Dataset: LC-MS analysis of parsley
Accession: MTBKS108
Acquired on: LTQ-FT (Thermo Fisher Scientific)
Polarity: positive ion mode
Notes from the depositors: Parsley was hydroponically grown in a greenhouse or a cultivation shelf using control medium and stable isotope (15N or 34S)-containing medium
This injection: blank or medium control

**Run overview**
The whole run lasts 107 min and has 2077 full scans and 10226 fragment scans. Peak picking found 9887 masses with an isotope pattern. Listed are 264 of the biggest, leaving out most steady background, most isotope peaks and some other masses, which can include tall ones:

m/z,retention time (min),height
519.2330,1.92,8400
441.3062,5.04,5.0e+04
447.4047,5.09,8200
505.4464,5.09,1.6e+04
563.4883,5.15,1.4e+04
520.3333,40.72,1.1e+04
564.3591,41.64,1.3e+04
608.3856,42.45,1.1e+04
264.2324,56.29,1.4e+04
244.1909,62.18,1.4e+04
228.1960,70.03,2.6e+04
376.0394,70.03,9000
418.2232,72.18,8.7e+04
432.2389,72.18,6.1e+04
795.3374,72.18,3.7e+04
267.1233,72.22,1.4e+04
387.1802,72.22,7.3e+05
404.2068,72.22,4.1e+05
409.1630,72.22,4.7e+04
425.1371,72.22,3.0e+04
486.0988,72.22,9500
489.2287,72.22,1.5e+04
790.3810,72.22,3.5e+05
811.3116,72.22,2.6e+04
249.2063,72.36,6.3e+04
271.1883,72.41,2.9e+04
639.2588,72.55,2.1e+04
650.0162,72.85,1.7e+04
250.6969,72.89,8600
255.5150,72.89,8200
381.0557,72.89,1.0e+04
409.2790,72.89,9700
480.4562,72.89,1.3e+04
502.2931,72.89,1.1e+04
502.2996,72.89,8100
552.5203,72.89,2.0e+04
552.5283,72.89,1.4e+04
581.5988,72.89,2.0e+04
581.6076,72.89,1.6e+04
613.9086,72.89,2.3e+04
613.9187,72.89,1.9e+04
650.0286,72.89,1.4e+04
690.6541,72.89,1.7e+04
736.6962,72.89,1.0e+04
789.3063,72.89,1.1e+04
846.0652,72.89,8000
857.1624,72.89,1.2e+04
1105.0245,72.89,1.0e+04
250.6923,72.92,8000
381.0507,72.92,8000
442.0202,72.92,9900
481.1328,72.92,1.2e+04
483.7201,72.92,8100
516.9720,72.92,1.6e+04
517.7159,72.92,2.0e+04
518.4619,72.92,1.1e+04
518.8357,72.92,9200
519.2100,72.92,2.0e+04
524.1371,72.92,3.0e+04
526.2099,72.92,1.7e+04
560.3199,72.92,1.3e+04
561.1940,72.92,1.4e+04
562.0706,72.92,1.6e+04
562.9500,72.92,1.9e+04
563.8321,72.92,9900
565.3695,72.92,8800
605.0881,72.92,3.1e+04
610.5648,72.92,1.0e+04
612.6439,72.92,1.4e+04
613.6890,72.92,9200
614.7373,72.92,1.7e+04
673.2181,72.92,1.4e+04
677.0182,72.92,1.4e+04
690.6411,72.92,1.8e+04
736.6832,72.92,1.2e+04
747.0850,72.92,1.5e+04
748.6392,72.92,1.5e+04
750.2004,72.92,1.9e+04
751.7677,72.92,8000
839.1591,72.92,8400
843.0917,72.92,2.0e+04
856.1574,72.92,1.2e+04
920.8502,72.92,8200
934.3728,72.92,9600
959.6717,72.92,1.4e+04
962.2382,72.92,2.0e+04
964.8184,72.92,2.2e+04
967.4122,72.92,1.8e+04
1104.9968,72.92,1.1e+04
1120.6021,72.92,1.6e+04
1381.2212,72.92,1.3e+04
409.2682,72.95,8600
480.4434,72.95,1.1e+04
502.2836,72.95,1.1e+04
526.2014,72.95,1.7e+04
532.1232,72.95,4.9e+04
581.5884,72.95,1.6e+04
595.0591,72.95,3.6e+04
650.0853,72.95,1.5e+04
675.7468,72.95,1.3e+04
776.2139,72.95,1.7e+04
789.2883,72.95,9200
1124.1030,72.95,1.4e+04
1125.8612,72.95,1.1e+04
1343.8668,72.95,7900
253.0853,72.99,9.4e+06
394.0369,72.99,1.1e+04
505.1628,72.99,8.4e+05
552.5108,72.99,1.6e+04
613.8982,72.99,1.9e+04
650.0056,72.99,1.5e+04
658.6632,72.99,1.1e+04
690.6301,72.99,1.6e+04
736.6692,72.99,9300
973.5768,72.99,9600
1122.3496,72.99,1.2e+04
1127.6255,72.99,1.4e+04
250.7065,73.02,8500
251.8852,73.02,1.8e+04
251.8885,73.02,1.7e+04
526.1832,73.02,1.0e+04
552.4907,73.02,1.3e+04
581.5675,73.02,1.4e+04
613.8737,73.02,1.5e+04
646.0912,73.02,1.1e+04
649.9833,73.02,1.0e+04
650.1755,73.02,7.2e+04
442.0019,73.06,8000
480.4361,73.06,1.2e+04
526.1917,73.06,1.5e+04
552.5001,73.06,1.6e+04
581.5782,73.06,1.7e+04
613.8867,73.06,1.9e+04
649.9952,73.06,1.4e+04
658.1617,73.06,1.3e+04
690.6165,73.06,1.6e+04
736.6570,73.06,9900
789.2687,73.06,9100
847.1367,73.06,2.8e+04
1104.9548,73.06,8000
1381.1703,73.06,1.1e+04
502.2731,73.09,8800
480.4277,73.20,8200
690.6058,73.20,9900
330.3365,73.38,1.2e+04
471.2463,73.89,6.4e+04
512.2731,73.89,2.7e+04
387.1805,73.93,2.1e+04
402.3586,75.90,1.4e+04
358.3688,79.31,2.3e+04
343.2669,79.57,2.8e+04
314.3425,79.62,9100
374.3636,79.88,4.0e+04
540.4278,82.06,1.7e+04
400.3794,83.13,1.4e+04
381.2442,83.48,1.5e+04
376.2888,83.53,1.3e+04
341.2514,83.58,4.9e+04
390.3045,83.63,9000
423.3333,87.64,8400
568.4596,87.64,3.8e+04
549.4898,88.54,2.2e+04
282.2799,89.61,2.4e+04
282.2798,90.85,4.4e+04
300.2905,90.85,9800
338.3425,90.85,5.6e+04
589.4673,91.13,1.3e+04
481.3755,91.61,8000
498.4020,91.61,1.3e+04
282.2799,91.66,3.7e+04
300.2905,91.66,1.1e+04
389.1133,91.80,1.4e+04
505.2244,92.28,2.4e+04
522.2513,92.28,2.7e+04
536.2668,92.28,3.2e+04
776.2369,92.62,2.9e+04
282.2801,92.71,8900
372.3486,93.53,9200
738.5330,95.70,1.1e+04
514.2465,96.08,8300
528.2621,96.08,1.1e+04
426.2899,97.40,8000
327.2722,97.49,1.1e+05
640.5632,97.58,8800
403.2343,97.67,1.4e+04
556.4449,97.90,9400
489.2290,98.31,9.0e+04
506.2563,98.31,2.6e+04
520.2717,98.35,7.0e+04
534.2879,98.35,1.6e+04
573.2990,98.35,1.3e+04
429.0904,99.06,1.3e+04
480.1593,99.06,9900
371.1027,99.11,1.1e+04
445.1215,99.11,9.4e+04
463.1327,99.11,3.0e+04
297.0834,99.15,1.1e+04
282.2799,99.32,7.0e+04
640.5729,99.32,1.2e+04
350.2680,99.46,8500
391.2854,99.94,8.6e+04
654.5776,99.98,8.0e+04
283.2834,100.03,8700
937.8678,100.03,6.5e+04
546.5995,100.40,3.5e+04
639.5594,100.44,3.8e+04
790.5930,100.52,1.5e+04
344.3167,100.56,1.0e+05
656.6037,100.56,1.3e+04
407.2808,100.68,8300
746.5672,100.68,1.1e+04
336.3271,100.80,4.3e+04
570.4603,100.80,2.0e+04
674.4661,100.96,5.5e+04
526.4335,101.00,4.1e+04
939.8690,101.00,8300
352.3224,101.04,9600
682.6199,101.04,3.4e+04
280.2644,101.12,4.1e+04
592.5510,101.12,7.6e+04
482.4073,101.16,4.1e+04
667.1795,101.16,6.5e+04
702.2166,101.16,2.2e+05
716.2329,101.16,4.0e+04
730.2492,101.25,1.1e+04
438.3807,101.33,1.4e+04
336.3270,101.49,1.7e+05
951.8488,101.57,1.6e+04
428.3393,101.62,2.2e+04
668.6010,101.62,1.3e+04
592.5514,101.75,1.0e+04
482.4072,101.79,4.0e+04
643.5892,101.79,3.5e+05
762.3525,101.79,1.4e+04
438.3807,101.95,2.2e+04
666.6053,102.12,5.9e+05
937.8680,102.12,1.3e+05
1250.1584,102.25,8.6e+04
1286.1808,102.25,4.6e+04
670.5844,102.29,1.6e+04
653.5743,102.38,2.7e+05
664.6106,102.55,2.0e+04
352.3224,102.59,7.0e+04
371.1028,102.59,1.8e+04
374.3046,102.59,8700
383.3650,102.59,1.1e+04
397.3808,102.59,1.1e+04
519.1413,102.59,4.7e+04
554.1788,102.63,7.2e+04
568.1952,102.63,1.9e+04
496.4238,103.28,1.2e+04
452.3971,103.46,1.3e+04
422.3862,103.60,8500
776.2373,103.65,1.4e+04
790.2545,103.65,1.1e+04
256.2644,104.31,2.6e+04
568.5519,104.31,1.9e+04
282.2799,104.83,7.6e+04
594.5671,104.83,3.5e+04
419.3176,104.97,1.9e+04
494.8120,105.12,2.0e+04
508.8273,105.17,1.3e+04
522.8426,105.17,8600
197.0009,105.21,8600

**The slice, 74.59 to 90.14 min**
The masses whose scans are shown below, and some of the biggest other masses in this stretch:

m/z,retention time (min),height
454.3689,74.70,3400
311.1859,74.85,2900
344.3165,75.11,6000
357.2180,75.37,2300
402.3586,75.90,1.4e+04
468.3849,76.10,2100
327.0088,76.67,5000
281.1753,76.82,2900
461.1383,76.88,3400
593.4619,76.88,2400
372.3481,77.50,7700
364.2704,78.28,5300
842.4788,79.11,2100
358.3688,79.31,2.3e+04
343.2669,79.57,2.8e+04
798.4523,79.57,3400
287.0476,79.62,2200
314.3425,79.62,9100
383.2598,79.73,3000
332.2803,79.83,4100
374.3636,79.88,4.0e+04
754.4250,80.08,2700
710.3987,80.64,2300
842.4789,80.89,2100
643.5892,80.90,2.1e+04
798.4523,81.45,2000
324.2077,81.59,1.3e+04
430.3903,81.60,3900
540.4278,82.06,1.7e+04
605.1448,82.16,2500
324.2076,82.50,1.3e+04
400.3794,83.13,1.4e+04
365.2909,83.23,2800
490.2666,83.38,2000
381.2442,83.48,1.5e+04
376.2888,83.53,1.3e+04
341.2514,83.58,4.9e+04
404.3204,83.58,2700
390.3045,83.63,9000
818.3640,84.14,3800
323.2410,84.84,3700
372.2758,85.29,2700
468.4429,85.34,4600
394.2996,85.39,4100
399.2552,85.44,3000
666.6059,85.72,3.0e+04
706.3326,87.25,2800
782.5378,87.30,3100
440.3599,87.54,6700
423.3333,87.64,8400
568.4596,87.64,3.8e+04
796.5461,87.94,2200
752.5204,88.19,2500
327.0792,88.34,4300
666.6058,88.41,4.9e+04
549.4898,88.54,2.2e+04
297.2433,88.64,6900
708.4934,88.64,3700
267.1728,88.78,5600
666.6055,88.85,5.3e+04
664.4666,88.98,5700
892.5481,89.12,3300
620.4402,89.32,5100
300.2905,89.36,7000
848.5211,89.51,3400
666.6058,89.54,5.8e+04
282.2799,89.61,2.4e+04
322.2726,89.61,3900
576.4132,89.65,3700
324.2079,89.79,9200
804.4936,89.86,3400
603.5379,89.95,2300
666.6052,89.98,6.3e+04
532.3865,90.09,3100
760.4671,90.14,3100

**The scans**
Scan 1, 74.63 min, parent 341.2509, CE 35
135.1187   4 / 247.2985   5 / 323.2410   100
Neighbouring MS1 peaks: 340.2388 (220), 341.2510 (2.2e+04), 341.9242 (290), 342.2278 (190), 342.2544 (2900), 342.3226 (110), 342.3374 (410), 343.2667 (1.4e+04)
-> Candidate ion formulas, none certain: C20H37O2S+, score 0.11. Losses from the precursor: H2O to 323.2410.

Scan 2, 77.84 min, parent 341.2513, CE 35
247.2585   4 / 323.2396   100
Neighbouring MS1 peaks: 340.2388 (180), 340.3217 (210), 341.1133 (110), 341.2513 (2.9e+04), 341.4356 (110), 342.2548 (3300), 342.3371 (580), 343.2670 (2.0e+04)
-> Candidate ion formulas, none certain: C20H37O2S+, score 0.31.

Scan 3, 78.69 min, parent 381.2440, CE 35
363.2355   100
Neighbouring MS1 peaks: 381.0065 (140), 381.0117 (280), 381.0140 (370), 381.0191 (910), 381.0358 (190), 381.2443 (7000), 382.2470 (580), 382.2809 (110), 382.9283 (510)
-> Unknown.

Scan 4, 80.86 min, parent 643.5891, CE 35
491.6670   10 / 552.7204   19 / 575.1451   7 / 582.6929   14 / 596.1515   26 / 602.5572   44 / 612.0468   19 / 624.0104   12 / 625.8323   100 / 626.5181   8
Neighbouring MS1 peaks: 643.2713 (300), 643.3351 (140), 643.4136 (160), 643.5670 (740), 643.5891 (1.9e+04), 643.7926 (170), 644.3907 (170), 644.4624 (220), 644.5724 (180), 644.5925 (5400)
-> Likely inorganic or metal-containing ion.

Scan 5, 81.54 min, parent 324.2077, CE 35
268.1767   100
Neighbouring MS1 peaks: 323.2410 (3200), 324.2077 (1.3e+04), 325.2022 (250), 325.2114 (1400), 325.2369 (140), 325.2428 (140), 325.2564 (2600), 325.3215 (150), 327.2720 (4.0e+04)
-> Ion formula probably C20H26N3O+. A better scan would help confirm this. Some main peaks are unassigned, so the spectrum may be mixed.

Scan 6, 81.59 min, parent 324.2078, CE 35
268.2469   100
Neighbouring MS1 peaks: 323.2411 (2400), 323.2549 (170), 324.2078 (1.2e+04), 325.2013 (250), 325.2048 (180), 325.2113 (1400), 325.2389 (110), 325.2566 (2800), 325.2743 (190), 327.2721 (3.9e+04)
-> Ion formula probably C20H26N3O+. A better scan would help confirm this. Some main peaks are unassigned, so the spectrum may be mixed.

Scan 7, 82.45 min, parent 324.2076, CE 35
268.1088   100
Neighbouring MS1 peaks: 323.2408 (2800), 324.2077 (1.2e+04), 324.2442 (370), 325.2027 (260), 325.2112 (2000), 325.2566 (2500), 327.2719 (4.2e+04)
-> Ion formula probably C20H26N3O+. A better scan would help confirm this. Some main peaks are unassigned, so the spectrum may be mixed.

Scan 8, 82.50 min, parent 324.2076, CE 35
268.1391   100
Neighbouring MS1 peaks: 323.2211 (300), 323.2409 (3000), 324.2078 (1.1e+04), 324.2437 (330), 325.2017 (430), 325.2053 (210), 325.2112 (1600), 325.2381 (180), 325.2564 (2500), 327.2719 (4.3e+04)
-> Ion formula probably C20H26N3O+. A better scan would help confirm this. Some main peaks are unassigned, so the spectrum may be mixed.

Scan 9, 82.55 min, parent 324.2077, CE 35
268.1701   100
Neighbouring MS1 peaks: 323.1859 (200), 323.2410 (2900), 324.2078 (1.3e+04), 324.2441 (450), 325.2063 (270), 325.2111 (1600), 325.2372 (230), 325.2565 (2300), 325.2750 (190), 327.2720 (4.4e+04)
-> Ion formula probably C20H26N3O+. A better scan would help confirm this.
Annotated peaks: 268.1701 C18H22NO+

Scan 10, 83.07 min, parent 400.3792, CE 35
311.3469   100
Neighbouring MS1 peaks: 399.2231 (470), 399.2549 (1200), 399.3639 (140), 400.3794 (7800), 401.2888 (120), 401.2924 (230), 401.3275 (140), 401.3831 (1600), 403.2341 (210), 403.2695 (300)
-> Ion formula probably C24H50NO3+. Some main peaks are unassigned, so the spectrum may be mixed.

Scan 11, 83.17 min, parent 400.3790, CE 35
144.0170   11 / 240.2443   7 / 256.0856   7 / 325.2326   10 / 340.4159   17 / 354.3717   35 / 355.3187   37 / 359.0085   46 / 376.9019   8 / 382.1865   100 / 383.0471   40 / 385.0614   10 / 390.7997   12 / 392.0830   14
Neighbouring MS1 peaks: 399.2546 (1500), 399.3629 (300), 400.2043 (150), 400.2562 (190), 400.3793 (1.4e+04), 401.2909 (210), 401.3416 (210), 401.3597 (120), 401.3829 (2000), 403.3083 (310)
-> Ion formula probably C24H50NO3+. Some main peaks are unassigned, so the spectrum may be mixed.

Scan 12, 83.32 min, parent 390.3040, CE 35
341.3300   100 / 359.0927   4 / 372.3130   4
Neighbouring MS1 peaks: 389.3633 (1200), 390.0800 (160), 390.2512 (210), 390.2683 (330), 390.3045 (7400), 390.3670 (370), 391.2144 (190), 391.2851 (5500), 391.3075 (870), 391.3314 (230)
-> Candidate ion formulas, none certain: C21H44NO3S+, score 0.13.

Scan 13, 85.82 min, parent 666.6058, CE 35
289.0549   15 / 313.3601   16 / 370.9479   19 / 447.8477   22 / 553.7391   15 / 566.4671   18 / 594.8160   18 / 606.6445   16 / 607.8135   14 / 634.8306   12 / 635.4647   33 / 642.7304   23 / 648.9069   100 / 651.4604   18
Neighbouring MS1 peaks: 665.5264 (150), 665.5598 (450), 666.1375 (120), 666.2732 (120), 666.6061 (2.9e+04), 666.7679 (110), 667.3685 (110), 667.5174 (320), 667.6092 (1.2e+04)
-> Likely inorganic or metal-containing ion.

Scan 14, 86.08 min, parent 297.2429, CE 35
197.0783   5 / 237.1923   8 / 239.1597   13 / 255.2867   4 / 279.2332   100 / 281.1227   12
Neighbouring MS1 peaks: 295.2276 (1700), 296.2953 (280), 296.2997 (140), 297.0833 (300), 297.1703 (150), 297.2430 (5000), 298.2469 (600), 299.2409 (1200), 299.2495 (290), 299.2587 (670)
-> Ion formula probably C18H33O3+.

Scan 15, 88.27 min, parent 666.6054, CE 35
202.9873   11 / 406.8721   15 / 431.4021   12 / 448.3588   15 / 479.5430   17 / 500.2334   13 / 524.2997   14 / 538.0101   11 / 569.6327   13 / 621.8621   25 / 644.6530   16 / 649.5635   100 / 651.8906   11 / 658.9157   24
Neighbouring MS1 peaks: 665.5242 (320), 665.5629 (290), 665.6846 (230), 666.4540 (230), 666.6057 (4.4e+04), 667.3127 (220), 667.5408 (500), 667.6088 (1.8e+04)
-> Likely inorganic or metal-containing ion.

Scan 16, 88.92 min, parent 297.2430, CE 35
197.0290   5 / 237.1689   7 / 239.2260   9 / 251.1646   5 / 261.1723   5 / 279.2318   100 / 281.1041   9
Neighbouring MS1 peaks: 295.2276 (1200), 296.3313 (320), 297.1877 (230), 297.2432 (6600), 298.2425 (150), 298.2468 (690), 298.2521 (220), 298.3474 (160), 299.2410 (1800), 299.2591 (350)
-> Ion C18H33O3+, likely [M+H]+ of C18H32O3; structure open.
Annotated peaks: 279.2318 C18H31O2+

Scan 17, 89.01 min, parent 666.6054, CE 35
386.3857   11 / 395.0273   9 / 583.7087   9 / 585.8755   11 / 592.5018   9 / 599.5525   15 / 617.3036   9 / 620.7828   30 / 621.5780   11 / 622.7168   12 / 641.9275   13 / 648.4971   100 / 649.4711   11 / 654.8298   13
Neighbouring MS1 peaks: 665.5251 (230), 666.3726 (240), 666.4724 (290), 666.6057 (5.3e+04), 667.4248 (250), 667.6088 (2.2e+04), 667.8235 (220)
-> Likely inorganic or metal-containing ion.

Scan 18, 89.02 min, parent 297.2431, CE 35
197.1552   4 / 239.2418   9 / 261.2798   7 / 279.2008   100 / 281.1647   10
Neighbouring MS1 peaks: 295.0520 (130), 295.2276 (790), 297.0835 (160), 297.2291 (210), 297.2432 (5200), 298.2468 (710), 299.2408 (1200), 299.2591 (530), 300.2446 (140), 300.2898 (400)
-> Ion formula probably C18H33O3+. A better scan would help confirm this. Some main peaks are unassigned, so the spectrum may be mixed.

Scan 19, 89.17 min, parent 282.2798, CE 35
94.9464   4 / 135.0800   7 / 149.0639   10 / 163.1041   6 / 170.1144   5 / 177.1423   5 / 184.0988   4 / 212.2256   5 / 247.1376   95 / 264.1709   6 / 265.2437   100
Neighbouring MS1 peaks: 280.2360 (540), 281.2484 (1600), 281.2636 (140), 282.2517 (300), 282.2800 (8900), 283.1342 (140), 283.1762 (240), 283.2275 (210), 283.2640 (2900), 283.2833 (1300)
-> Ion formula probably C18H36NO+. A better scan would help confirm this. Some main peaks are unassigned, so the spectrum may be mixed.

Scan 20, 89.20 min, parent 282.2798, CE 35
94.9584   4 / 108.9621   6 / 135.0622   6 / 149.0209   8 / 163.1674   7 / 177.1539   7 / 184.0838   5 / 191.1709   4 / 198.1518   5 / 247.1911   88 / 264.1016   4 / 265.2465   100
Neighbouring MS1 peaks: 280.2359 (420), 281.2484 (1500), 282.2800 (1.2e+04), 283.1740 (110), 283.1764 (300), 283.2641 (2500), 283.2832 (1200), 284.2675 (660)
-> Ion formula probably C18H36NO+. A better scan would help confirm this. Some main peaks are unassigned, so the spectrum may be mixed.

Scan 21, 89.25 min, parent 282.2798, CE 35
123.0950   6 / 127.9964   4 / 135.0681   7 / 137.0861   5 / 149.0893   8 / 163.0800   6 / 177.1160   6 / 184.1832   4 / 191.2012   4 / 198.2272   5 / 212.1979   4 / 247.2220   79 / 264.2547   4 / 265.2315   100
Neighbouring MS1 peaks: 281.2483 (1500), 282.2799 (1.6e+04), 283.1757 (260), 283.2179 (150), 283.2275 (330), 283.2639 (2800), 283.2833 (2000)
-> Ion formula probably C18H36NO+. A better scan would help confirm this. Some main peaks are unassigned, so the spectrum may be mixed.

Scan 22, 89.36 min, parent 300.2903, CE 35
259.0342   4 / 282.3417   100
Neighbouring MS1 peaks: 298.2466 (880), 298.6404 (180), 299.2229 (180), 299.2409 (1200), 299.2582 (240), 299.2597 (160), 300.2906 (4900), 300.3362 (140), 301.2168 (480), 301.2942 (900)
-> Ion formula probably C18H38NO2+. Some main peaks are unassigned, so the spectrum may be mixed.

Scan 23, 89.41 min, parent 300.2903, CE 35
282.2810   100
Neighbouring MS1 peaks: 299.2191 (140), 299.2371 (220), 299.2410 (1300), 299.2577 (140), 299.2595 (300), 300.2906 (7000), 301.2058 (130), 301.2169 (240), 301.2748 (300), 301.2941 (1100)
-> Ion formula probably C18H38NO2+.

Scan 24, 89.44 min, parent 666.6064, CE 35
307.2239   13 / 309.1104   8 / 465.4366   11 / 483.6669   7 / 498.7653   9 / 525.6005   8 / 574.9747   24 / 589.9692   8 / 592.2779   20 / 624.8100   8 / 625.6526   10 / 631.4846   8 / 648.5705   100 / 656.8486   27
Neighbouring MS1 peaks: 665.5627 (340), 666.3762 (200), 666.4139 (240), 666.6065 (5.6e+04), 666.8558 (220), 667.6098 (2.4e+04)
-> Likely inorganic or metal-containing ion.

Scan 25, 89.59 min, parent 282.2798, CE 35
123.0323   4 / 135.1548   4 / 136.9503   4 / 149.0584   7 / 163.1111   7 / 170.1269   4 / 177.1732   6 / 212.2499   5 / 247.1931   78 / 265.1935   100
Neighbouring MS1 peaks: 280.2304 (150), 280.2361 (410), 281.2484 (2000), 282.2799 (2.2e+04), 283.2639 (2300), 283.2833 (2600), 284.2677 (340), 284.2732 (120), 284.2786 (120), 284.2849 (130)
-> Ion formula probably C18H36NO+. A better scan would help confirm this. Some main peaks are unassigned, so the spectrum may be mixed.

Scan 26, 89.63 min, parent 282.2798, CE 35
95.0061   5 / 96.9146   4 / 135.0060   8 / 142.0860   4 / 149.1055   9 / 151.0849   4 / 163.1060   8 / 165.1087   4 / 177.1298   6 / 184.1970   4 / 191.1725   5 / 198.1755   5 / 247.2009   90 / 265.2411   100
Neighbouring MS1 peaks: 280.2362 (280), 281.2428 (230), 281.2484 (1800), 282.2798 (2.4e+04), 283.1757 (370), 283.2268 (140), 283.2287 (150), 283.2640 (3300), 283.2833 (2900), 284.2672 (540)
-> Ion formula probably C18H36NO+. A better scan would help confirm this.

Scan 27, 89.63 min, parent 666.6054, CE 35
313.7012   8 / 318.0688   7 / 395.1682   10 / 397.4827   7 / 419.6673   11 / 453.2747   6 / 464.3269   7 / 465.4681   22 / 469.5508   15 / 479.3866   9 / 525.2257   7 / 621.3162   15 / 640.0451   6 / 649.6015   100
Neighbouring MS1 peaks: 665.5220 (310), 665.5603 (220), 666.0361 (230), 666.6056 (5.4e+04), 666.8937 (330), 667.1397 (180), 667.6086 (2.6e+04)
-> Candidate ion formulas, none certain: C41H80NO5+, score 0.10.

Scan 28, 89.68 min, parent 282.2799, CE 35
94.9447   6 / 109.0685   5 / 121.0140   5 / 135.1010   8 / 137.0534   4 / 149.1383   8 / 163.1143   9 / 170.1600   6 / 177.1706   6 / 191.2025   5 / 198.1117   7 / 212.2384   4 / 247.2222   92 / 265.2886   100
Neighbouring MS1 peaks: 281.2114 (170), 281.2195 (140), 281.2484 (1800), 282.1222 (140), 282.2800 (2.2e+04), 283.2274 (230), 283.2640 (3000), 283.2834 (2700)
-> Ion formula probably C18H36NO+. A better scan would help confirm this. Some main peaks are unassigned, so the spectrum may be mixed.

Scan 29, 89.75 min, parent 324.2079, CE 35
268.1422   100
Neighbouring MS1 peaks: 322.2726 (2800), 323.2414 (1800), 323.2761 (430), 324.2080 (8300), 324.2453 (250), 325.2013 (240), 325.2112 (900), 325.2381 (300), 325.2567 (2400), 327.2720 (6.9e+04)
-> Ion formula probably C20H26N3O+. A better scan would help confirm this.

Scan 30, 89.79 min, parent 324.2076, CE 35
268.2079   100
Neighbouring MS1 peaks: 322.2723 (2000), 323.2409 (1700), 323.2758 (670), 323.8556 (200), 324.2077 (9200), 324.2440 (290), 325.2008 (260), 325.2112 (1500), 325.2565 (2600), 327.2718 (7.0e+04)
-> Ion formula probably C20H26N3O+. A better scan would help confirm this.

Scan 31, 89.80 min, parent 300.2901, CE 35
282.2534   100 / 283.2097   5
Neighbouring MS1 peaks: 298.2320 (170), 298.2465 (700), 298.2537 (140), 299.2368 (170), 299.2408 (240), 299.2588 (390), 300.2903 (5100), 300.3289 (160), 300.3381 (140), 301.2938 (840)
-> Ion formula probably C18H38NO2+.

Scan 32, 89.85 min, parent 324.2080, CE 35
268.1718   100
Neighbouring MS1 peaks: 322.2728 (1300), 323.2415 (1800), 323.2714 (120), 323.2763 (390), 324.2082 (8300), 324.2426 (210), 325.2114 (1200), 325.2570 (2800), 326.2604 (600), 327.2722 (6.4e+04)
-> Ion formula probably C20H26N3O+. A better scan would help confirm this.

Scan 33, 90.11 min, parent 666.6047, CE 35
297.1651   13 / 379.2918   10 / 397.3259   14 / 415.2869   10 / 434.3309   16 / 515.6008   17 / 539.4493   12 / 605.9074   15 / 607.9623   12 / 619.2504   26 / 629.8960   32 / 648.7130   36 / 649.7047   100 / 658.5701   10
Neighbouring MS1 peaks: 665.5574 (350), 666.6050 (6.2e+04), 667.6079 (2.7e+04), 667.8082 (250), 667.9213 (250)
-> Likely inorganic or metal-containing ion.

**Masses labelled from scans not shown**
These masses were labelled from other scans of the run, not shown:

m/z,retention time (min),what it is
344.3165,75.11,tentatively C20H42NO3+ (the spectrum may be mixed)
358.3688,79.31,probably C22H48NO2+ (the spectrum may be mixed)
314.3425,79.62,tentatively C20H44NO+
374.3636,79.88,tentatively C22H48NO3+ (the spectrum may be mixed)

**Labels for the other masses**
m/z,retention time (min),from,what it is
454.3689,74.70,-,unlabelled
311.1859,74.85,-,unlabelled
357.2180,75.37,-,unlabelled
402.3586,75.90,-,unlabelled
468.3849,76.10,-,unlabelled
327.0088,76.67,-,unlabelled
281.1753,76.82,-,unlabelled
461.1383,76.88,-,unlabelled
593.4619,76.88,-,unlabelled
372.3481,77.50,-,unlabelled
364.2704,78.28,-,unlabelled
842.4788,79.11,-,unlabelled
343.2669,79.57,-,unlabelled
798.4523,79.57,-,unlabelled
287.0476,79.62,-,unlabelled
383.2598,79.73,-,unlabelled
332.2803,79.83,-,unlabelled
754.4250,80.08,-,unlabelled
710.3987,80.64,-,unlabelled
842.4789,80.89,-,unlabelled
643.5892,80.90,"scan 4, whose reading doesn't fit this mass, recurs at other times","unlabelled (perhaps background, or a peak's tail)"
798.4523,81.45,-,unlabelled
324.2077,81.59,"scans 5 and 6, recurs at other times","tentatively C20H26N3O+ (the spectrum may be mixed) (perhaps background, or a peak's tail)"
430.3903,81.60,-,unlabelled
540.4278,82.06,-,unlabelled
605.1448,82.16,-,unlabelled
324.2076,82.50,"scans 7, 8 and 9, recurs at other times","tentatively C20H26N3O+ (the spectrum may be mixed) (perhaps background, or a peak's tail)"
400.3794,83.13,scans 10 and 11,tentatively C24H50NO3+ (the spectrum may be mixed)
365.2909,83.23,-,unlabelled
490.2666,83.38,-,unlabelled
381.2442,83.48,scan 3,unlabelled
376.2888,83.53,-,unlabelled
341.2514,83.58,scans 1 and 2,unlabelled
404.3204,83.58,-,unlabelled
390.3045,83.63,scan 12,unlabelled
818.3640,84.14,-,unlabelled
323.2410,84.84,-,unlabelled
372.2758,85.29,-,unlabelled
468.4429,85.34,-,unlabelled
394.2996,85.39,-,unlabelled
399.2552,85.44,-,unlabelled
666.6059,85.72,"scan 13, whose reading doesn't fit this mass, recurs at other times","unlabelled (perhaps background, or a peak's tail)"
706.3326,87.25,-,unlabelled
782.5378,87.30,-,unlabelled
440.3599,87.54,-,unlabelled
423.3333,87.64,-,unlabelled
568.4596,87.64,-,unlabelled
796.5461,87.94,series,"likely a PEG-type polymer or detergent, in a series with steps of C2H4O"
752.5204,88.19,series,"likely a PEG-type polymer or detergent, in a series with steps of C2H4O"
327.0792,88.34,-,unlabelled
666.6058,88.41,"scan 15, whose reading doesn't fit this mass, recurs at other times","unlabelled (perhaps background, or a peak's tail)"
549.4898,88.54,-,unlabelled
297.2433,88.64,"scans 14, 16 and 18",probably C18H32O3 [M+H]+
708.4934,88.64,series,"likely a PEG-type polymer or detergent, in a series with steps of C2H4O"
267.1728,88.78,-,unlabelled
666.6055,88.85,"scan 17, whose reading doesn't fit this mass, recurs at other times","unlabelled (perhaps background, or a peak's tail)"
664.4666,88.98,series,"likely a PEG-type polymer or detergent, in a series with steps of C2H4O"
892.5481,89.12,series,"likely a PEG-type polymer or detergent, in a series with steps of C2H4O"
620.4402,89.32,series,"likely a PEG-type polymer or detergent, in a series with steps of C2H4O"
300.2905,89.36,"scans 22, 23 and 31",tentatively C18H38NO2+ (the spectrum may be mixed)
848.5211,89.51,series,"likely a PEG-type polymer or detergent, in a series with steps of C2H4O"
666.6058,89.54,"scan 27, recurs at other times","unlabelled (perhaps background, or a peak's tail)"
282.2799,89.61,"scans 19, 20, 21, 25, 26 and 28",tentatively C18H36NO+ (the spectrum may be mixed)
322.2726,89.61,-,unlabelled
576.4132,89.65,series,"likely a PEG-type polymer or detergent, in a series with steps of C2H4O"
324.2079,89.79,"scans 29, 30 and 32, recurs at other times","tentatively C20H26N3O+ (perhaps background, or a peak's tail)"
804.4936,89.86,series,"likely a PEG-type polymer or detergent, in a series with steps of C2H4O"
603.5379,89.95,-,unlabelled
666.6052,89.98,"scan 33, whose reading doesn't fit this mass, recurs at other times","unlabelled (perhaps background, or a peak's tail)"
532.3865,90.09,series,"likely a PEG-type polymer or detergent, in a series with steps of C2H4O"
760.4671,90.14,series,"likely a PEG-type polymer or detergent, in a series with steps of C2H4O"